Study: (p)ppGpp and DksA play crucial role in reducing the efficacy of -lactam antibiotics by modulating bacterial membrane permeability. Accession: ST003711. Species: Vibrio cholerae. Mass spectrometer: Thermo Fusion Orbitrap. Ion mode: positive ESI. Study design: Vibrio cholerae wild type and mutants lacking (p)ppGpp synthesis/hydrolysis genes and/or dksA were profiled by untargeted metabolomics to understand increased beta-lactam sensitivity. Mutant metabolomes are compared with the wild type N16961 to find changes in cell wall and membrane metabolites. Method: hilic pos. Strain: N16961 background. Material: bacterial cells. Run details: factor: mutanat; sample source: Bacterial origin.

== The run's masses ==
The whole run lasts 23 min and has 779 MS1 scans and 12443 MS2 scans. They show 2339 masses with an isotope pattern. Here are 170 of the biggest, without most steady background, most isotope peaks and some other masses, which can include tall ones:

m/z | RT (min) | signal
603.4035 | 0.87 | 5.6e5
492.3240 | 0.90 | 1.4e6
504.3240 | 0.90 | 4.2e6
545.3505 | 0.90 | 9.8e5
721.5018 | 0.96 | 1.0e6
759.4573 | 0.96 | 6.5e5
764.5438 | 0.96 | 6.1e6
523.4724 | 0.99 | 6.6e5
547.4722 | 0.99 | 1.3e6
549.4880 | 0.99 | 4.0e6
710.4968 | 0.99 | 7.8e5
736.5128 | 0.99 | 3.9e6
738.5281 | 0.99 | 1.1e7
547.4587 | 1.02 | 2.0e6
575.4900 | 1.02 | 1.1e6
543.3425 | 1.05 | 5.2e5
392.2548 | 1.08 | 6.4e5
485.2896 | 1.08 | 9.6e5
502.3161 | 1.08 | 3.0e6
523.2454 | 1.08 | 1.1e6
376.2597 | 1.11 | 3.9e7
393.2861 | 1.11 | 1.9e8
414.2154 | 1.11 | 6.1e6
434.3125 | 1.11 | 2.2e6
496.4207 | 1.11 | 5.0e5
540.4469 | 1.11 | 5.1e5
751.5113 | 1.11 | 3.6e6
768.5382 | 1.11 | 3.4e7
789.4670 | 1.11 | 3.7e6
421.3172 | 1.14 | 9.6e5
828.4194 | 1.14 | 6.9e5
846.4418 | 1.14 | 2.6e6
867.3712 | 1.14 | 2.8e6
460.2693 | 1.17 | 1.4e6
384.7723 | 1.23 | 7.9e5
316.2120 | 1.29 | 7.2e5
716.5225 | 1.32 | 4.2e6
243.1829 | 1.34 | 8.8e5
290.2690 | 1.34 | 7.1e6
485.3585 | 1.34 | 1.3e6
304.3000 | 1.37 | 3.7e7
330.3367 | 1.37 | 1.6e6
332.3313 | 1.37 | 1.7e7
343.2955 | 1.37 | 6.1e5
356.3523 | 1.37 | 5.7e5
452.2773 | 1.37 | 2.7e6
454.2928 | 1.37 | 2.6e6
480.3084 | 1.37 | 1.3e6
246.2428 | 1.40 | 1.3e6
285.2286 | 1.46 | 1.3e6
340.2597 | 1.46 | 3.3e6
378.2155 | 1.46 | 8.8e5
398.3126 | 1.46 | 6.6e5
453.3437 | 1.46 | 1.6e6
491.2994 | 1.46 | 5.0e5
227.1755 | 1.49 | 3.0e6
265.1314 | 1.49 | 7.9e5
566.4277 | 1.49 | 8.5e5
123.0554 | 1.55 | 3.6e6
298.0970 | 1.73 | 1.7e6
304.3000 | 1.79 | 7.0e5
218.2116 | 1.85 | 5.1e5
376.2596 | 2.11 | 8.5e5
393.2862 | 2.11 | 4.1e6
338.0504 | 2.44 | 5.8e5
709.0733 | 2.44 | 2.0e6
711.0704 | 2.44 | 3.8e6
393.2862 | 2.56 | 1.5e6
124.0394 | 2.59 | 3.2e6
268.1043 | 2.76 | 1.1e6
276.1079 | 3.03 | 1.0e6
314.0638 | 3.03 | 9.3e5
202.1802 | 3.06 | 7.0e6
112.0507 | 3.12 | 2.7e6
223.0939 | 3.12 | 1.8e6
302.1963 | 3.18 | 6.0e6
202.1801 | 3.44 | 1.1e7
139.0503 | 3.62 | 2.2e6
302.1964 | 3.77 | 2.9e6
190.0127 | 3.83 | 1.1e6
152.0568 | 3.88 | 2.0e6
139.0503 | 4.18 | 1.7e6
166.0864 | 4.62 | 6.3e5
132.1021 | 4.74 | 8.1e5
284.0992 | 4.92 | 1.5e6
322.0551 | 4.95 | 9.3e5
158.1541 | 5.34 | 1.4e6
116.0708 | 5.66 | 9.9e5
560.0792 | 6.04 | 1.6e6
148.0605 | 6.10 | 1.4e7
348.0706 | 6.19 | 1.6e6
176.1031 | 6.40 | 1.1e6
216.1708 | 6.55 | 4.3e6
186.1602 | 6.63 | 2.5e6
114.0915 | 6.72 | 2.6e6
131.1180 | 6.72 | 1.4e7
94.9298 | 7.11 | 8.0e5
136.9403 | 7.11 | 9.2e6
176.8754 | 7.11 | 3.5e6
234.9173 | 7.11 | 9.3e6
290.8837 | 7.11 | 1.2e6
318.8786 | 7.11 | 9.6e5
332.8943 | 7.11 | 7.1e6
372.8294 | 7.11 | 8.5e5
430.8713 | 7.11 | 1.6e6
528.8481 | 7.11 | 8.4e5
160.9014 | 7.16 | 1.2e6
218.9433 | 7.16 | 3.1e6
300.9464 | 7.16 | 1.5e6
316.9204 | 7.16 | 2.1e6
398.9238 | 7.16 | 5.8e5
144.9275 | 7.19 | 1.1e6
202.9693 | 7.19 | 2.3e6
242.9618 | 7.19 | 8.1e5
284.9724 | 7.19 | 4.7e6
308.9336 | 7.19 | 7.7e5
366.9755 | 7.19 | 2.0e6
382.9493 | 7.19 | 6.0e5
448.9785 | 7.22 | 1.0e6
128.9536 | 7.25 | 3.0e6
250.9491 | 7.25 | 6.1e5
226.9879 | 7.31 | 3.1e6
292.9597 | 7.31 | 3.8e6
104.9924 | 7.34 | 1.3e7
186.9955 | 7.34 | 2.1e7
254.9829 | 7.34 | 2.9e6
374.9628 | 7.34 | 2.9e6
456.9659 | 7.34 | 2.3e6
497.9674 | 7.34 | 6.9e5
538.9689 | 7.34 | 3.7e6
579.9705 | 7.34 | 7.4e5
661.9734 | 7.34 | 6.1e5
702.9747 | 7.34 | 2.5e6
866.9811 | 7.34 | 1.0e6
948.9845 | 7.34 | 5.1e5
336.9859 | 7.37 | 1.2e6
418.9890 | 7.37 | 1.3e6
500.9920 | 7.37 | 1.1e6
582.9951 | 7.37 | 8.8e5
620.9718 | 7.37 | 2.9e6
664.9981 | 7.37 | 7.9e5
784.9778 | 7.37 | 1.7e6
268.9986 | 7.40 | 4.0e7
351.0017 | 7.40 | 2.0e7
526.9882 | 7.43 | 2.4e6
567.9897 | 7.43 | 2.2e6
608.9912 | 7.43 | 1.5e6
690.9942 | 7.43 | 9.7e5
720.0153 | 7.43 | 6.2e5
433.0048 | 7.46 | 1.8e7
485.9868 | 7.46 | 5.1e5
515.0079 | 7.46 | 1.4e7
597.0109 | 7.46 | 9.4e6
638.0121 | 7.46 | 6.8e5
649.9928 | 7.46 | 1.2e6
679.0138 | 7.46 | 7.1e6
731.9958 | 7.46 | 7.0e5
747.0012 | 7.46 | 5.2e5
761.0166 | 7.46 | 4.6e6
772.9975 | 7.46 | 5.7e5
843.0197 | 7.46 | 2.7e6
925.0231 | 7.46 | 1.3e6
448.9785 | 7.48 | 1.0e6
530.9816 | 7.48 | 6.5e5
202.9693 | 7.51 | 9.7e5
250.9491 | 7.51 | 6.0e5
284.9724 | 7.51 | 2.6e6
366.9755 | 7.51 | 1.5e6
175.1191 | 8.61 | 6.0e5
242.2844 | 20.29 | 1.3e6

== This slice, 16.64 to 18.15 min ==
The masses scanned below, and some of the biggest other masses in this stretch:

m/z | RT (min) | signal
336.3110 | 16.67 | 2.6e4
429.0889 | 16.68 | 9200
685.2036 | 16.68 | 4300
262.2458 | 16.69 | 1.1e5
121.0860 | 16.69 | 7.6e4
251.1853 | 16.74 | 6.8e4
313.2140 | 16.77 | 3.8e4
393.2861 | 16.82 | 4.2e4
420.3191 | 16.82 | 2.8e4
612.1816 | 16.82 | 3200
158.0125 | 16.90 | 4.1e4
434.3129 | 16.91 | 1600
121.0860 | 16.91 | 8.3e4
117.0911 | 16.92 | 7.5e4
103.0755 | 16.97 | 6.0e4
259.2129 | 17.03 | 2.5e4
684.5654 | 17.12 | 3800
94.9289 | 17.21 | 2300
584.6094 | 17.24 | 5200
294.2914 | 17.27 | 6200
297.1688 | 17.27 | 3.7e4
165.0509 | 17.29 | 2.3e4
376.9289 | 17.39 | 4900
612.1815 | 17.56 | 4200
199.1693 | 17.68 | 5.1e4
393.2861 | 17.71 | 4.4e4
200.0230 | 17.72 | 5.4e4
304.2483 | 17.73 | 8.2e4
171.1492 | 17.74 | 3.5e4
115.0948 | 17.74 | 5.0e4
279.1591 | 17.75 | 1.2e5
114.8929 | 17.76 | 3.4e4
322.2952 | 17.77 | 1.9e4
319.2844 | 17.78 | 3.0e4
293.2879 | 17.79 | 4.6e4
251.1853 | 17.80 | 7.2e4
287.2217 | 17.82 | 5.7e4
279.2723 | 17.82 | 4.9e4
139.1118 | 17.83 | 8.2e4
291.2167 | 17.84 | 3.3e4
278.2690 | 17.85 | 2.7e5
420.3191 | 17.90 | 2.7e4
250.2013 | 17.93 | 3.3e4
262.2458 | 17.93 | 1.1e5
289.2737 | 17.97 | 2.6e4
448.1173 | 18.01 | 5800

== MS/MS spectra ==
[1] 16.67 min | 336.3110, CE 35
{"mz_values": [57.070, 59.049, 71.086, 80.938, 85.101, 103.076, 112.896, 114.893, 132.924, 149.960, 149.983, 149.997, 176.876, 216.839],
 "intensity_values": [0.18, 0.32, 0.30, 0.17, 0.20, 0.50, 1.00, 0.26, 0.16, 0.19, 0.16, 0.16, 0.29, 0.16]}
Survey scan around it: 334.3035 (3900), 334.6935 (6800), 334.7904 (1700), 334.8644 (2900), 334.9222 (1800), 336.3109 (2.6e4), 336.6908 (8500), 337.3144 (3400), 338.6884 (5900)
Likely formula C18H38O4 ([M+NH4]+, ion C18H42NO4+). Much of the strong signal is not assigned to this ion.

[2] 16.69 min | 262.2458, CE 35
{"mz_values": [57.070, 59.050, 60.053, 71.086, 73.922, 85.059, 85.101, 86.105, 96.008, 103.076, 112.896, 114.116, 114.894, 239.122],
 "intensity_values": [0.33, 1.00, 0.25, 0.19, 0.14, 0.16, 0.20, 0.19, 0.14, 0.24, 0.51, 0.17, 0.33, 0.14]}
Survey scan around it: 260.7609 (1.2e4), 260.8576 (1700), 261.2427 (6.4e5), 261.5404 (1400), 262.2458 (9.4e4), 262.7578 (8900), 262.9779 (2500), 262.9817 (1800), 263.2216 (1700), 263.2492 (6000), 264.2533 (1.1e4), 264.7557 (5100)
Ion formula C15H33O3+; adduct and structure open. What was isolated is the M+1 isotope of that ion.

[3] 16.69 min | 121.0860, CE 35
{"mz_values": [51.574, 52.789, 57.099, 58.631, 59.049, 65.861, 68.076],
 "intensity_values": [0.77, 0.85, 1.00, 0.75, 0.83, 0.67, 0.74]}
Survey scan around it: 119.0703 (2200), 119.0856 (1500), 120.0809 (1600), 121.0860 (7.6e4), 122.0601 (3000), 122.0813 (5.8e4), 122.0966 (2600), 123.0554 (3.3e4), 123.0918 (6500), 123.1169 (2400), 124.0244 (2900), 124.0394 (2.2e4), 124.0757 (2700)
Ion formula C5H13O3+; adduct and structure open. This scan alone may not settle the call. Much of the strong signal is not assigned to this ion.

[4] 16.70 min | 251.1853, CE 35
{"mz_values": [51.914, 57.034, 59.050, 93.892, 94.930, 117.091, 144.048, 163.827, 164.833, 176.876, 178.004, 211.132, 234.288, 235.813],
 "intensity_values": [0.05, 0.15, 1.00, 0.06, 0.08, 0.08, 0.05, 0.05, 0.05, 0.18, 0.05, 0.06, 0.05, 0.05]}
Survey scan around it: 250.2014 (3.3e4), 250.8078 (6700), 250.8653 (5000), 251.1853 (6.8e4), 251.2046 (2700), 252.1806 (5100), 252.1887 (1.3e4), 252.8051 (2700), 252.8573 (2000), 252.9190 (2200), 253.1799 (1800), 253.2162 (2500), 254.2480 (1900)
Likely formula C12H26O5 ([M+H]+, ion C12H27O5+). This scan alone may not settle the call. Estimated probability 0.93.
Candidates for C12H26O5 [M+H]+, with the chance of each:
  48% Tetrapropylene glycol, CC(O)COC(C)COC(C)COC(C)CO
  6% CC(O)COCC(C)OC(C)COCC(C)O
  5% 1-[2-[2-(2-hydroxypropoxy)propoxy]propoxy]propan-2-ol, CC(O)COCC(C)OCC(C)OCC(C)O
  3% 3-[3-[3-(3-hydroxypropoxy)propoxy]propoxy]propan-1-ol, OCCCOCCCOCCCOCCCO
  38% none of these
Peaks:
  57.034: C3H5O+
  59.050: C3H7O+
  117.091: C6H13O2+

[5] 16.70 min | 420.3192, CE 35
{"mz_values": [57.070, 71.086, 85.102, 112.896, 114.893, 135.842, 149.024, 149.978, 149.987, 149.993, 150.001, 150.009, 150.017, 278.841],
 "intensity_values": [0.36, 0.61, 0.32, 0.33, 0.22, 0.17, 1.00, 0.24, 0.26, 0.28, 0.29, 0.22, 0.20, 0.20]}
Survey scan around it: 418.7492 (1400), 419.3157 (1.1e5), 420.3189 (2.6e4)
Ion formula C26H43O4+; adduct and structure open. What was isolated is the M+1 isotope of that ion.

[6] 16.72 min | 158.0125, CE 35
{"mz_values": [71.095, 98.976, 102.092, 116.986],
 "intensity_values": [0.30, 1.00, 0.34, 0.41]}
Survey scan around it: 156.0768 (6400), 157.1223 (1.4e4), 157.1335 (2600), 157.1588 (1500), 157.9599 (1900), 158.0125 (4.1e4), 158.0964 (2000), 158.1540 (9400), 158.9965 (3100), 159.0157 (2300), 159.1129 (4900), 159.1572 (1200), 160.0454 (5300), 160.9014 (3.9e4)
Likely inorganic or metal-containing ion. This scan alone may not settle the call. Estimated probability 0.78.

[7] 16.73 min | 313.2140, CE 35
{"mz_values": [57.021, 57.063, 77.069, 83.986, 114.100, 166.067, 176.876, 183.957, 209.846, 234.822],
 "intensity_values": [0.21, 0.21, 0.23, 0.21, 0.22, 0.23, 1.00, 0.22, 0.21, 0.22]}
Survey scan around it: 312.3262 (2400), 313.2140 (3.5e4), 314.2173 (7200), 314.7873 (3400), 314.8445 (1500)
Ion formula C16H34KO3+; adduct and structure open. Another ion of the same compound would help confirm this. Much of the strong signal is not assigned to this ion.

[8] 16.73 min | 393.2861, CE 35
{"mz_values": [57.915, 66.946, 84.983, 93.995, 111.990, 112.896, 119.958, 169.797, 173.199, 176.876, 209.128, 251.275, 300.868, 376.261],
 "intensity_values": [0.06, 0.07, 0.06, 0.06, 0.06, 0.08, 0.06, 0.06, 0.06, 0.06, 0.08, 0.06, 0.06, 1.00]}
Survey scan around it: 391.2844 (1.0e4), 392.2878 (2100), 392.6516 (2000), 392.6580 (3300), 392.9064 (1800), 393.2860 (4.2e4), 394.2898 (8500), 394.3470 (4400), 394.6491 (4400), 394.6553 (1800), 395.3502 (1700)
[M+NH4]+ of C21H33N3O3; best candidate, uncertain: CC(C)(C)C(=O)Nc1cc(NC(=O)C(C)(C)C)cc(NC(=O)C(C)(C)C)c1. This scan alone may not settle the call. Estimated probability 0.56.
Candidates for C21H33N3O3 [M+NH4]+, with the chance of each:
  56% CC(C)(C)C(=O)Nc1cc(NC(=O)C(C)(C)C)cc(NC(=O)C(C)(C)C)c1
  44% none of these
Peaks:
  251.275: C18H35+
  376.261: C21H34N3O3+ (NH3 lost)

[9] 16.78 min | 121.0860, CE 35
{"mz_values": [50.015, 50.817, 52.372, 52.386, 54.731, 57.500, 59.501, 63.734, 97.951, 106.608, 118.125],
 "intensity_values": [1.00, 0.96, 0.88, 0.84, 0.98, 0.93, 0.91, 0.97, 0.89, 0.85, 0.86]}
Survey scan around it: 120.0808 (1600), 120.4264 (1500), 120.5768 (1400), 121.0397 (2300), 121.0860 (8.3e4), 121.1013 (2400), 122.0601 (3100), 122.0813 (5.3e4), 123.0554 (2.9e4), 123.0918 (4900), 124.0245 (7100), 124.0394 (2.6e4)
Likely formula C5H12O3 ([M+H]+, ion C5H13O3+). Much of the strong signal is not assigned to this ion.

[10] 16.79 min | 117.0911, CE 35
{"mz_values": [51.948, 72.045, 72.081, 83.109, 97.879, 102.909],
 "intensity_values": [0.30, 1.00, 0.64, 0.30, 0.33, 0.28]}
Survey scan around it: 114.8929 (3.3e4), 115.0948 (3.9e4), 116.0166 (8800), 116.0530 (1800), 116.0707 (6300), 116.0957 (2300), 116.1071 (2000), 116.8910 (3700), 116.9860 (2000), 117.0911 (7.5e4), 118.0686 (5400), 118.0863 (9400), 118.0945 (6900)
Likely formula C6H12O2 ([M+H]+, ion C6H13O2+). Much of the strong signal is not assigned to this ion.

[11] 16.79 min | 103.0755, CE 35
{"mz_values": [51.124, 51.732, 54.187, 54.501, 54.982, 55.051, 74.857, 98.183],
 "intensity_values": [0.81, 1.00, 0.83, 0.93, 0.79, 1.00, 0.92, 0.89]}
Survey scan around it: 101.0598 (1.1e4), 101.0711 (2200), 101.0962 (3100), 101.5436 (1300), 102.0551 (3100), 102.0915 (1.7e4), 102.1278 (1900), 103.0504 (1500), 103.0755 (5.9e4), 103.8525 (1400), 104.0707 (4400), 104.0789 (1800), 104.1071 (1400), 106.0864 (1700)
Tentative composition C5H11O2+. This scan alone may not settle the call. Much of the strong signal is not assigned to this ion.

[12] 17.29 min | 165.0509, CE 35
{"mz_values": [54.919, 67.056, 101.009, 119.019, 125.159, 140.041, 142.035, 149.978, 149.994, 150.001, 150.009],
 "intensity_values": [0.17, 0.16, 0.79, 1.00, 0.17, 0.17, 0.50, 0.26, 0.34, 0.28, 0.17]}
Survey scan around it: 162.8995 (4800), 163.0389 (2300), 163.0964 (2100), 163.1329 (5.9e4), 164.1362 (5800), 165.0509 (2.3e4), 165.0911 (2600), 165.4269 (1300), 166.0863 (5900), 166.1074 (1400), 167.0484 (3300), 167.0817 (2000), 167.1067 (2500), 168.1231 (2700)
Likely magnesium adduct ion: MgC6H9N2O2+. Estimated probability 0.65.

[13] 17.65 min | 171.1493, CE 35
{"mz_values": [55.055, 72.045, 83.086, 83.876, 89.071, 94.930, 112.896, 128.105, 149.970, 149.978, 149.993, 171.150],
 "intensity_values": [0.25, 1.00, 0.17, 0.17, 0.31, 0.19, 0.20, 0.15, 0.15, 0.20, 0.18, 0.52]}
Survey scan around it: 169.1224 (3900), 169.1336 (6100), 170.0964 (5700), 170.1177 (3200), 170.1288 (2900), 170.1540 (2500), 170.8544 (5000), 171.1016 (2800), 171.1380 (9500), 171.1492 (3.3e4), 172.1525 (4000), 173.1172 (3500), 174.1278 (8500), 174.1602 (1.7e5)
Likely formula C9H18N2O ([M+H]+, ion C9H19N2O+). Estimated probability 0.97. Likely class: Organic carbonic acids and derivatives.
Candidates for C9H18N2O [M+H]+, with the chance of each:
  27% 3-Cyclohexyl-1,1-dimethylurea, CN(C)C(=O)NC1CCCCC1
  7% N,N,4,4,6-pentamethyl-5,6-dihydro-1,3-oxazin-2-amine, CC1CC(C)(C)N=C(N(C)C)O1
  66% none of these
Peaks:
  55.055: C4H7+
  72.045: C3H6NO+ (C6H13N lost)
  83.086: C6H11+ (C3H8N2O lost)
  89.071: C3H9N2O+ (C6H10 lost)
  171.150: precursor

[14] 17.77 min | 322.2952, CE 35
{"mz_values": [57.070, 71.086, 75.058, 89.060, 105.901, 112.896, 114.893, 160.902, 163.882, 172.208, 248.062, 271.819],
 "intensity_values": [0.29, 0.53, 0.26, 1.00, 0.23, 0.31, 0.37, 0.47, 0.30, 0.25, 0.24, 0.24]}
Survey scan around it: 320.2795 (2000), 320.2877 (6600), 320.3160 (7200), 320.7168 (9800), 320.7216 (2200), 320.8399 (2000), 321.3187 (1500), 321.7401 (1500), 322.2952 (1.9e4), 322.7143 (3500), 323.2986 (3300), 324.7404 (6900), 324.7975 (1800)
No confident formula. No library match.

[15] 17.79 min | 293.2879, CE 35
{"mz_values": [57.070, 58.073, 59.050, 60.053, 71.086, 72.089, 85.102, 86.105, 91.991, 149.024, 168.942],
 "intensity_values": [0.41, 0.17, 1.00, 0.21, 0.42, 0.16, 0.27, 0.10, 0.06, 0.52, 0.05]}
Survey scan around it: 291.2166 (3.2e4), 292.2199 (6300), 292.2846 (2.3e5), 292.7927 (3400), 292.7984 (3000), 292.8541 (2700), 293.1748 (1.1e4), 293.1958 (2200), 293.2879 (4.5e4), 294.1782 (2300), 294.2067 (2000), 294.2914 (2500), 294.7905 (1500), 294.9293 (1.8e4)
Likely formula C16H34O3 ([M+NH4]+, ion C16H38NO3+). What was isolated is the M+1 isotope of that ion. Estimated probability 0.89.

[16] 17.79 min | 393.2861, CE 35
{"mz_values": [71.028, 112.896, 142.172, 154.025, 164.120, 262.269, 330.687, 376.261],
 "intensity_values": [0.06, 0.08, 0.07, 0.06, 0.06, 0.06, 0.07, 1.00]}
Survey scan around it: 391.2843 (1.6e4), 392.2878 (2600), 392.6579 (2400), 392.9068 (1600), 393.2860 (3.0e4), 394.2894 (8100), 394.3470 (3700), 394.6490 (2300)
Tentative composition C21H37N4O3+. This scan alone may not settle the call. Estimated probability 0.87.
Peaks:
  154.025: C5H4N3O3+
  376.261: C21H34N3O3+ (NH3 lost)

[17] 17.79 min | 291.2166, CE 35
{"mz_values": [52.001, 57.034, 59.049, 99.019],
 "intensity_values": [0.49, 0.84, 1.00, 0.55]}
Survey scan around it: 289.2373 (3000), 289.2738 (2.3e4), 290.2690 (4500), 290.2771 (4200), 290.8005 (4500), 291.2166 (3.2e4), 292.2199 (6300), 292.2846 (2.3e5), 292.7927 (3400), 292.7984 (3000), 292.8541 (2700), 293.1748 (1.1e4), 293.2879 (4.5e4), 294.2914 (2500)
Tentative composition C15H31O5+. Estimated probability 0.89.
Candidates, with the chance of each:
  10% 2-[2-[2-(2-prop-2-enoxypropoxy)propoxy]propoxy]propan-1-ol, C=CCOC(C)COC(C)COC(C)COC(C)CO as [M+H]+
  4% PPG (5), CC(O)COC(C)COC(C)COC(C)COC(C)CO as [M+H-H2O]+
  86% none of these
Peaks:
  57.034: C3H5O+
  59.049: C3H7O+

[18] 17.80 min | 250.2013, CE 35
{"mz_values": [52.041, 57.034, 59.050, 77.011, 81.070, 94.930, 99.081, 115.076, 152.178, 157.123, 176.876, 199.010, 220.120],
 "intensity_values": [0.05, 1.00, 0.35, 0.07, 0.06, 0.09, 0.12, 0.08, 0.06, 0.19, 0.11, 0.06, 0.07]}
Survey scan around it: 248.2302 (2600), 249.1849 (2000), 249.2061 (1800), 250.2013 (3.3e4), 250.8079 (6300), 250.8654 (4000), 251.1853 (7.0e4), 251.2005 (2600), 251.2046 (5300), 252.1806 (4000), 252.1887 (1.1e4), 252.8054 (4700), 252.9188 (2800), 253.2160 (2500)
Tentative composition C12H28NO4+. Estimated probability 0.67.
Candidates for C12H24O4 [M+NH4]+, with the chance of each:
  31% C=CCOCC(C)OCC(C)OCC(C)O
  5% 2-[2-(2-prop-2-enoxypropoxy)propoxy]propan-1-ol, C=CCOC(C)COC(C)COC(C)CO
  64% none of these
Peaks:
  57.034: C3H5O+
  59.050: C3H7O+
  81.070: C6H9+
  99.081: C6H11O+
  115.076: C6H11O2+
  157.123: C9H17O2+

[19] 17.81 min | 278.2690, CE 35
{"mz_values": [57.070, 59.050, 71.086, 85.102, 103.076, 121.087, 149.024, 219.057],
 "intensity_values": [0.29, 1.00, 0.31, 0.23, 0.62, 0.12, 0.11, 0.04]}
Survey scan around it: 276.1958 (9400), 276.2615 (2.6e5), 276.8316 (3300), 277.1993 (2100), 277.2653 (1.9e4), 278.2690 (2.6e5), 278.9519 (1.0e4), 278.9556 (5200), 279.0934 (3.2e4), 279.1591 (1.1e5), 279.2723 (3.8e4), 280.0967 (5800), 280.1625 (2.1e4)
Tentatively 1-[2-(2-methoxyethoxy)ethoxy]decane, CCCCCCCCCCOCCOCCOC or a related isomer (C15H32O3, [M+NH4]+). Estimated probability 0.52.
Peaks:
  57.070: C4H9+
  59.050: C3H7O+
  71.086: C5H11+
  85.102: C6H13+
  103.076: C5H11O2+
  121.087: C5H13O3+

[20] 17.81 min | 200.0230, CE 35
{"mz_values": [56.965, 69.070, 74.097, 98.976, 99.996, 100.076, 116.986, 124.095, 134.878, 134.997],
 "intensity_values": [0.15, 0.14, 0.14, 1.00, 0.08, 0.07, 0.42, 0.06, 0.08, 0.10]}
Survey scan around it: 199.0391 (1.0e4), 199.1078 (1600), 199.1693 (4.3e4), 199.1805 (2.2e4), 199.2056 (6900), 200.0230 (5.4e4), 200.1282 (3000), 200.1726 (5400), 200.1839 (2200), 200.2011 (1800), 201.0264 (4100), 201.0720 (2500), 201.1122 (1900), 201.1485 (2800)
Likely inorganic or metal-containing ion. Estimated probability 0.80.

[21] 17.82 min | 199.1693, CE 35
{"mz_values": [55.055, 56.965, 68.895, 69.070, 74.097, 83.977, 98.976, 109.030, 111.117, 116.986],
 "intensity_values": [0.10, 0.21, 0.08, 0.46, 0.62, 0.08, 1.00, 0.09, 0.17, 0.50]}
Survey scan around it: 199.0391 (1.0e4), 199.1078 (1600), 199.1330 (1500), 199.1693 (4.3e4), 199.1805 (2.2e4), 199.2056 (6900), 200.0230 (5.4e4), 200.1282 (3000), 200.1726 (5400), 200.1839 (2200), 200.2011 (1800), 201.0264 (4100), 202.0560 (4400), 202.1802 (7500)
Tentative composition C12H23O2+. Much of the strong signal is not assigned to this ion.

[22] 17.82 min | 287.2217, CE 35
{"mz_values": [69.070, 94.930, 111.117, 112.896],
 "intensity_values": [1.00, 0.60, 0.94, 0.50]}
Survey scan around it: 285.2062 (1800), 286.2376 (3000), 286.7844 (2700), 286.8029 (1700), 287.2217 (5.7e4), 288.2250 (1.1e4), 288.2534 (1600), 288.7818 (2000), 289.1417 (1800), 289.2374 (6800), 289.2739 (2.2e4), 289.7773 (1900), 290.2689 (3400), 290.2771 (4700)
Likely 2,2,4-Trimethyl-1,3-pentadienol diisobutyrate, CC(C)C(=O)OCC(C)(C)C(OC(=O)C(C)C)C(C)C (C16H30O4, [M+H]+). Estimated probability 0.88.
Candidates for C16H30O4 [M+H]+, with the chance of each:
  88% 2,2,4-Trimethyl-1,3-pentadienol diisobutyrate, CC(C)C(=O)OCC(C)(C)C(OC(=O)C(C)C)C(C)C
  12% none of these
Peaks:
  69.070: C5H9+
  111.117: C8H15+

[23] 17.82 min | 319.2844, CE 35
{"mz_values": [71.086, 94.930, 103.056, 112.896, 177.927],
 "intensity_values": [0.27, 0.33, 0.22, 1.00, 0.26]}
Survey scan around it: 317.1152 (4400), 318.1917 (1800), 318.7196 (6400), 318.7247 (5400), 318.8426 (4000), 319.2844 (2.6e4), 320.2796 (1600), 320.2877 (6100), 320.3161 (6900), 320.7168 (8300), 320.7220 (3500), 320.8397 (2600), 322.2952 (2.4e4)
Tentative composition C18H39O4+. Another ion of the same compound would help confirm this. Much of the strong signal is not assigned to this ion.

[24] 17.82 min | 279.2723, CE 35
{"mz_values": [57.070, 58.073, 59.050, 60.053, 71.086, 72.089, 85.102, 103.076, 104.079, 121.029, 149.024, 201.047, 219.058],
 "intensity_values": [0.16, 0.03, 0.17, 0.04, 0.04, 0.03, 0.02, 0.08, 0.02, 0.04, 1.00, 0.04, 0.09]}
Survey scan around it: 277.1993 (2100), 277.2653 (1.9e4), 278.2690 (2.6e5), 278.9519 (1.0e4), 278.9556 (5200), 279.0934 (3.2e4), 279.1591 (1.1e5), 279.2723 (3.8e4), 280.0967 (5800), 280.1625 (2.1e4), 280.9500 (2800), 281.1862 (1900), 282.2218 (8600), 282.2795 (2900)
Ion formula C15H36NO3+; adduct and structure open. What was isolated is the M+1 isotope of that ion. The spectrum may be mixed.

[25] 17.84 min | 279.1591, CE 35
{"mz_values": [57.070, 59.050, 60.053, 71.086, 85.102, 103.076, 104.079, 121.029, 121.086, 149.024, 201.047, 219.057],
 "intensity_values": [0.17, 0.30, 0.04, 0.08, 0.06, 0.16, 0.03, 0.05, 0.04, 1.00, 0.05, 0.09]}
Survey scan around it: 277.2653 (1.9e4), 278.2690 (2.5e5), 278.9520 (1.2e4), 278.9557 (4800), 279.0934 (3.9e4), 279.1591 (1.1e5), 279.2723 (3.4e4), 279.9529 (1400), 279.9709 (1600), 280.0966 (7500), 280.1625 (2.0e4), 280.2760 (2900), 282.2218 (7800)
Likely formula C16H22O4 ([M+H]+, ion C16H23O4+). Estimated probability 0.87.
Candidates for C16H22O4 [M+H]+, with the chance of each:
  25% Dibutyl phthalate, CCCCOC(=O)c1ccccc1C(=O)OCCCC
  8% Octyl hydrogen phthalate, CCCCCCCCOC(=O)c1ccccc1C(=O)O
  6% Diisobutyl phthalate, CC(C)COC(=O)c1ccccc1C(=O)OCC(C)C
  61% none of these
Peaks:
  57.070: C4H9+
  59.050: C3H7O+
  71.086: C5H11+
  85.102: C6H13+
  103.076: C5H11O2+
  121.029: C7H5O2+
  121.086: C5H13O3+
  149.024: C8H5O3+

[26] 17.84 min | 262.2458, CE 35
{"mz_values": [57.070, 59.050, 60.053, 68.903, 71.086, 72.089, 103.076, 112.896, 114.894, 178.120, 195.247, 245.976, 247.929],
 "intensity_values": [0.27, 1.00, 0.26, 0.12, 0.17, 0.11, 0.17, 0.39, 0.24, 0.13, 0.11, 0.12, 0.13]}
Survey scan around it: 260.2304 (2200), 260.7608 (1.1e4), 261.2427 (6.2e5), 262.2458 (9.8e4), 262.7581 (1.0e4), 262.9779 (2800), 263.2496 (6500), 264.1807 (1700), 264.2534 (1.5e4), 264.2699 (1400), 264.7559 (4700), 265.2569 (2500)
Ion formula C15H33O3+; adduct and structure open. What was isolated is the M+1 isotope of that ion.

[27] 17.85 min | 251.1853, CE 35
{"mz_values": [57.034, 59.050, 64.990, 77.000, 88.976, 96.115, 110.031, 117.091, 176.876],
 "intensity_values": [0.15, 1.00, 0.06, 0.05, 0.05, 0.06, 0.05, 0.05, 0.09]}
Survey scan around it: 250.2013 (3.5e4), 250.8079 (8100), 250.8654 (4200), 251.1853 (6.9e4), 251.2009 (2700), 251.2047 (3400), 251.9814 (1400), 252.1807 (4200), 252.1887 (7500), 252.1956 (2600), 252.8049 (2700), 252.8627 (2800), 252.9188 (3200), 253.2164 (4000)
[M+H]+ of C12H26O5; best candidate, uncertain: Tetrapropylene glycol, CC(O)COC(C)COC(C)COC(C)CO. Estimated probability 0.52.
Candidates for C12H26O5 [M+H]+, with the chance of each:
  52% Tetrapropylene glycol, CC(O)COC(C)COC(C)COC(C)CO
  6% CC(O)COC(C)COCC(C)OCC(C)O
  5% 1-[2-[2-(2-hydroxypropoxy)propoxy]propoxy]propan-2-ol, CC(O)COCC(C)OCC(C)OCC(C)O
  5% CC(O)COCC(C)OC(C)COCC(C)O
  5% 3-[3-[3-(3-hydroxypropoxy)propoxy]propoxy]propan-1-ol, OCCCOCCCOCCCOCCCO
  27% none of these
Peaks:
  57.034: C3H5O+
  59.050: C3H7O+
  117.091: C6H13O2+

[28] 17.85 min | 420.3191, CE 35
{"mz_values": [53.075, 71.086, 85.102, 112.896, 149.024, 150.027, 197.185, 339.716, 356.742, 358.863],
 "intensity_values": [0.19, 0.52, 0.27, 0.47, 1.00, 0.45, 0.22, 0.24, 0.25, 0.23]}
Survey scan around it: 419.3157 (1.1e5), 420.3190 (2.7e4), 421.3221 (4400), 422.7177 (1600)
Ion formula C26H43O4+; adduct and structure open. What was isolated is the M+1 isotope of that ion.

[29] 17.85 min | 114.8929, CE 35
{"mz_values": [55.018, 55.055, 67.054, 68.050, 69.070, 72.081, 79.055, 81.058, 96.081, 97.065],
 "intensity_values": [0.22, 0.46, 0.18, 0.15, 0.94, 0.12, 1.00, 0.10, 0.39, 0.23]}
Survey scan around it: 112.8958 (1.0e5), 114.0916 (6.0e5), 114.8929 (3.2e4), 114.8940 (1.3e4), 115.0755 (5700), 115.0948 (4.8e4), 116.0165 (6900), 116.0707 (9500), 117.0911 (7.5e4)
No confident formula. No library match. The spectrum may be mixed.

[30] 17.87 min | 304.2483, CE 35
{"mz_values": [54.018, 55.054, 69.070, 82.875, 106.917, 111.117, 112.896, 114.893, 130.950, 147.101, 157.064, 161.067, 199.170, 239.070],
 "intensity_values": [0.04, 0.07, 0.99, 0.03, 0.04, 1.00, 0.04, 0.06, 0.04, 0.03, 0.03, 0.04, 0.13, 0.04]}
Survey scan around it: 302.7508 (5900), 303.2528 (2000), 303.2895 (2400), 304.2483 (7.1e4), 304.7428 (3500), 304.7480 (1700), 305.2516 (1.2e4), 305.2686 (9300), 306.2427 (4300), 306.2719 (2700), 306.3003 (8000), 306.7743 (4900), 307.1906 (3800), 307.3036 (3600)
Likely 2,2,4-Trimethyl-1,3-pentadienol diisobutyrate, CC(C)C(=O)OCC(C)(C)C(OC(=O)C(C)C)C(C)C (C16H30O4, [M+NH4]+). Estimated probability 0.90.
Candidates for C16H30O4 [M+NH4]+, with the chance of each:
  90% 2,2,4-Trimethyl-1,3-pentadienol diisobutyrate, CC(C)C(=O)OCC(C)(C)C(OC(=O)C(C)C)C(C)C
  10% none of these
Peaks:
  55.054: C4H7+
  69.070: C5H9+
  111.117: C8H15+
  199.170: C12H23O2+

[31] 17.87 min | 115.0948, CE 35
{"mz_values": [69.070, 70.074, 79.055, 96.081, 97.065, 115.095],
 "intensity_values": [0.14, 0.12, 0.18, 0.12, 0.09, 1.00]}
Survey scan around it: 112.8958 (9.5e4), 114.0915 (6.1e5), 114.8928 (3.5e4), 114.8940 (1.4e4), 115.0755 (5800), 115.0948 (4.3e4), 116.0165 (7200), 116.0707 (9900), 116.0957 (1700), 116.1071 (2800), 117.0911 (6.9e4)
[M+H]+ of C6H11NO; best candidate, uncertain: Caprolactam, OC1=NCCCCC1. What was isolated is the M+1 isotope of that ion. Estimated probability 0.68. The spectrum may be mixed.

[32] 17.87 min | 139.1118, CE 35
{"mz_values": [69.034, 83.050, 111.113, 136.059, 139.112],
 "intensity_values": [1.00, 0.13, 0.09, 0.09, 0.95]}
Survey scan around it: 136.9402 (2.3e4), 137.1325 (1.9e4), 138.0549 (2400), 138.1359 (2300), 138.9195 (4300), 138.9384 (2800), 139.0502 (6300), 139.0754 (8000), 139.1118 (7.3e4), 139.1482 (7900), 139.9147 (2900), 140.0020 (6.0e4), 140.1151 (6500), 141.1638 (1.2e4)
Tentatively Isophorone, CC1=CC(=O)CC(C)(C)C1 or a related isomer (C9H14O, [M+H]+). Estimated probability 0.53.
Candidates for C9H14O [M+H]+, with the chance of each:
  48% Isophorone, CC1=CC(=O)CC(C)(C)C1
  3% 5-methylocta-2,7-dien-4-one, C=CCC(C)C(=O)C=CC
  49% none of these
Peaks:
  69.034: C4H5O+ (C5H10 lost)
  83.050: C5H7O+ (C4H8 lost)
  139.112: precursor

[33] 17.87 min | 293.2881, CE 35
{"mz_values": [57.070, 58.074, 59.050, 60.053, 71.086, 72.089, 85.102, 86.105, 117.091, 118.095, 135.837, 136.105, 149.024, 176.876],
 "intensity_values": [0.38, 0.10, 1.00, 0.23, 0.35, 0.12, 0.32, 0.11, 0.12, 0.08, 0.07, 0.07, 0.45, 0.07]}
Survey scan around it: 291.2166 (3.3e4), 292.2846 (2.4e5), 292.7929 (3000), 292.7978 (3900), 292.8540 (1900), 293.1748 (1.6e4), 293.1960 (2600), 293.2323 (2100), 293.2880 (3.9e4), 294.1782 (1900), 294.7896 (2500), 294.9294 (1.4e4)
Likely formula C16H34O3 ([M+NH4]+, ion C16H38NO3+). What was isolated is the M+1 isotope of that ion. Estimated probability 0.89.

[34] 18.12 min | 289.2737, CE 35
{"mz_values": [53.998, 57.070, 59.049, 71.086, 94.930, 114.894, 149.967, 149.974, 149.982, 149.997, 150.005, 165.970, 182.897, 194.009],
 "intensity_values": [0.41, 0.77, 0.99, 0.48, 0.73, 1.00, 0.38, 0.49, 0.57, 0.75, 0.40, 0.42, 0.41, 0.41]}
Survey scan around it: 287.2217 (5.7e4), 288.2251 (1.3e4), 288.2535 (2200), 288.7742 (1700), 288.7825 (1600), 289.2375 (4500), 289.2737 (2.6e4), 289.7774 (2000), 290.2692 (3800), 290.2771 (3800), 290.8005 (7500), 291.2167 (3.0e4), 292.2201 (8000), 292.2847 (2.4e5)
Tentative composition C17H37O3+. This scan alone may not settle the call. Much of the strong signal is not assigned to this ion.

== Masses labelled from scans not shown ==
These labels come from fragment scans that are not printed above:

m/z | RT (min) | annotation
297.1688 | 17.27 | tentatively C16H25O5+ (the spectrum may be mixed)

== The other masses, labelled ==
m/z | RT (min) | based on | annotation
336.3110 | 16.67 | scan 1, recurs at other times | probably C18H38O4 [M+NH4]+ (the spectrum may be mixed) (perhaps background, or a peak's tail)
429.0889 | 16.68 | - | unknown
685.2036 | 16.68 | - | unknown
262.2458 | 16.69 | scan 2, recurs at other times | perhaps an isotope peak of C15H33O3+ (perhaps background, or a peak's tail)
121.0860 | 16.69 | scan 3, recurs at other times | probably C5H13O3+ (the spectrum may be mixed) (perhaps background, or a peak's tail)
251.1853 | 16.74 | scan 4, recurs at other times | probably C12H26O5 [M+H]+ (perhaps background, or a peak's tail)
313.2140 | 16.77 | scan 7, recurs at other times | probably C16H34KO3+ (the spectrum may be mixed) (perhaps background, or a peak's tail)
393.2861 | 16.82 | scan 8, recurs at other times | tentatively CC(C)(C)C(=O)Nc1cc(NC(=O)C(C)(C)C)cc(NC(=O)C(C)(C)C)c1, C21H33N3O3 [M+NH4]+, usually a lab contaminant (perhaps background, or a peak's tail)
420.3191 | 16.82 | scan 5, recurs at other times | perhaps an isotope peak of C26H43O4+ (perhaps background, or a peak's tail)
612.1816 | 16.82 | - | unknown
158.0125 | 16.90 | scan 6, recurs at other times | probably an inorganic or metal-containing ion (perhaps background, or a peak's tail)
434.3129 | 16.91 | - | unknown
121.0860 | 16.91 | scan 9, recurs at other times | probably C5H12O3 [M+H]+ (the spectrum may be mixed) (perhaps background, or a peak's tail)
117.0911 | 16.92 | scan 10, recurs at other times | probably C6H12O2 [M+H]+ (the spectrum may be mixed) (perhaps background, or a peak's tail)
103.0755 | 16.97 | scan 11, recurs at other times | tentatively C5H11O2+ (the spectrum may be mixed) (perhaps background, or a peak's tail)
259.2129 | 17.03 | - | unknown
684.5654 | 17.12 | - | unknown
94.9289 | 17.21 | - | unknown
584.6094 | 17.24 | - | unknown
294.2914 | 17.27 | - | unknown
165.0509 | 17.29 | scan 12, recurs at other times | probably a magnesium adduct ion (perhaps background, or a peak's tail)
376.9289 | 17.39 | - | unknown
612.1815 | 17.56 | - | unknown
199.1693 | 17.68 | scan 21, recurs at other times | tentatively C12H23O2+ (the spectrum may be mixed) (perhaps background, or a peak's tail)
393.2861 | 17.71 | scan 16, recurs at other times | tentatively C21H37N4O3+ (perhaps background, or a peak's tail)
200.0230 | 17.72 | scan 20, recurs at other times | probably an inorganic or metal-containing ion (perhaps background, or a peak's tail)
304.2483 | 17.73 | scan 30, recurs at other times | likely 2,2,4-Trimethyl-1,3-pentadienol diisobutyrate, C16H30O4 [M+NH4]+, usually a lab contaminant (perhaps background, or a peak's tail)
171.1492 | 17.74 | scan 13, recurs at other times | probably C9H18N2O [M+H]+ (perhaps background, or a peak's tail)
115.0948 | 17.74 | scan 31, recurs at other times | perhaps an isotope peak of C6H12NO+ (perhaps background, or a peak's tail)
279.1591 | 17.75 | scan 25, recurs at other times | probably C16H22O4 [M+H]+ (perhaps background, or a peak's tail)
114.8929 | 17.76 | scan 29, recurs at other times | unknown (perhaps background, or a peak's tail)
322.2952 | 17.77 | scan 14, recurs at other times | unknown (perhaps background, or a peak's tail)
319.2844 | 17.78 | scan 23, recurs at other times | tentatively C18H39O4+ (the spectrum may be mixed) (perhaps background, or a peak's tail)
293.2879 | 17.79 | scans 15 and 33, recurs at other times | perhaps an isotope peak of C16H38NO3+ (perhaps background, or a peak's tail)
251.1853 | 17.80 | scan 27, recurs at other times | tentatively Tetrapropylene glycol, C12H26O5 [M+H]+, usually a lab contaminant (perhaps background, or a peak's tail)
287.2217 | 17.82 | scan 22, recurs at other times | likely 2,2,4-Trimethyl-1,3-pentadienol diisobutyrate, C16H30O4 [M+H]+, usually a lab contaminant (perhaps background, or a peak's tail)
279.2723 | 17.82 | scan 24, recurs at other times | perhaps an isotope peak of C15H36NO3+ (perhaps background, or a peak's tail)
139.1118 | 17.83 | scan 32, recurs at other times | tentatively Isophorone or an isomer, C9H14O [M+H]+ (perhaps background, or a peak's tail)
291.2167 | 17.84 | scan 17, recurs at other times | tentatively C15H31O5+ (perhaps background, or a peak's tail)
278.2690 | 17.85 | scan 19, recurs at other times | tentatively 1-[2-(2-methoxyethoxy)ethoxy]decane or an isomer, C15H32O3 [M+NH4]+, usually a lab contaminant (perhaps background, or a peak's tail)
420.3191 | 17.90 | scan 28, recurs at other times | perhaps an isotope peak of C26H43O4+ (perhaps background, or a peak's tail)
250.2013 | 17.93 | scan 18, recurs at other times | tentatively C12H28NO4+ (perhaps background, or a peak's tail)
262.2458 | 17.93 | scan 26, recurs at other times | perhaps an isotope peak of C15H33O3+ (perhaps background, or a peak's tail)
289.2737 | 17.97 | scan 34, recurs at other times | tentatively C17H37O3+ (the spectrum may be mixed) (perhaps background, or a peak's tail)
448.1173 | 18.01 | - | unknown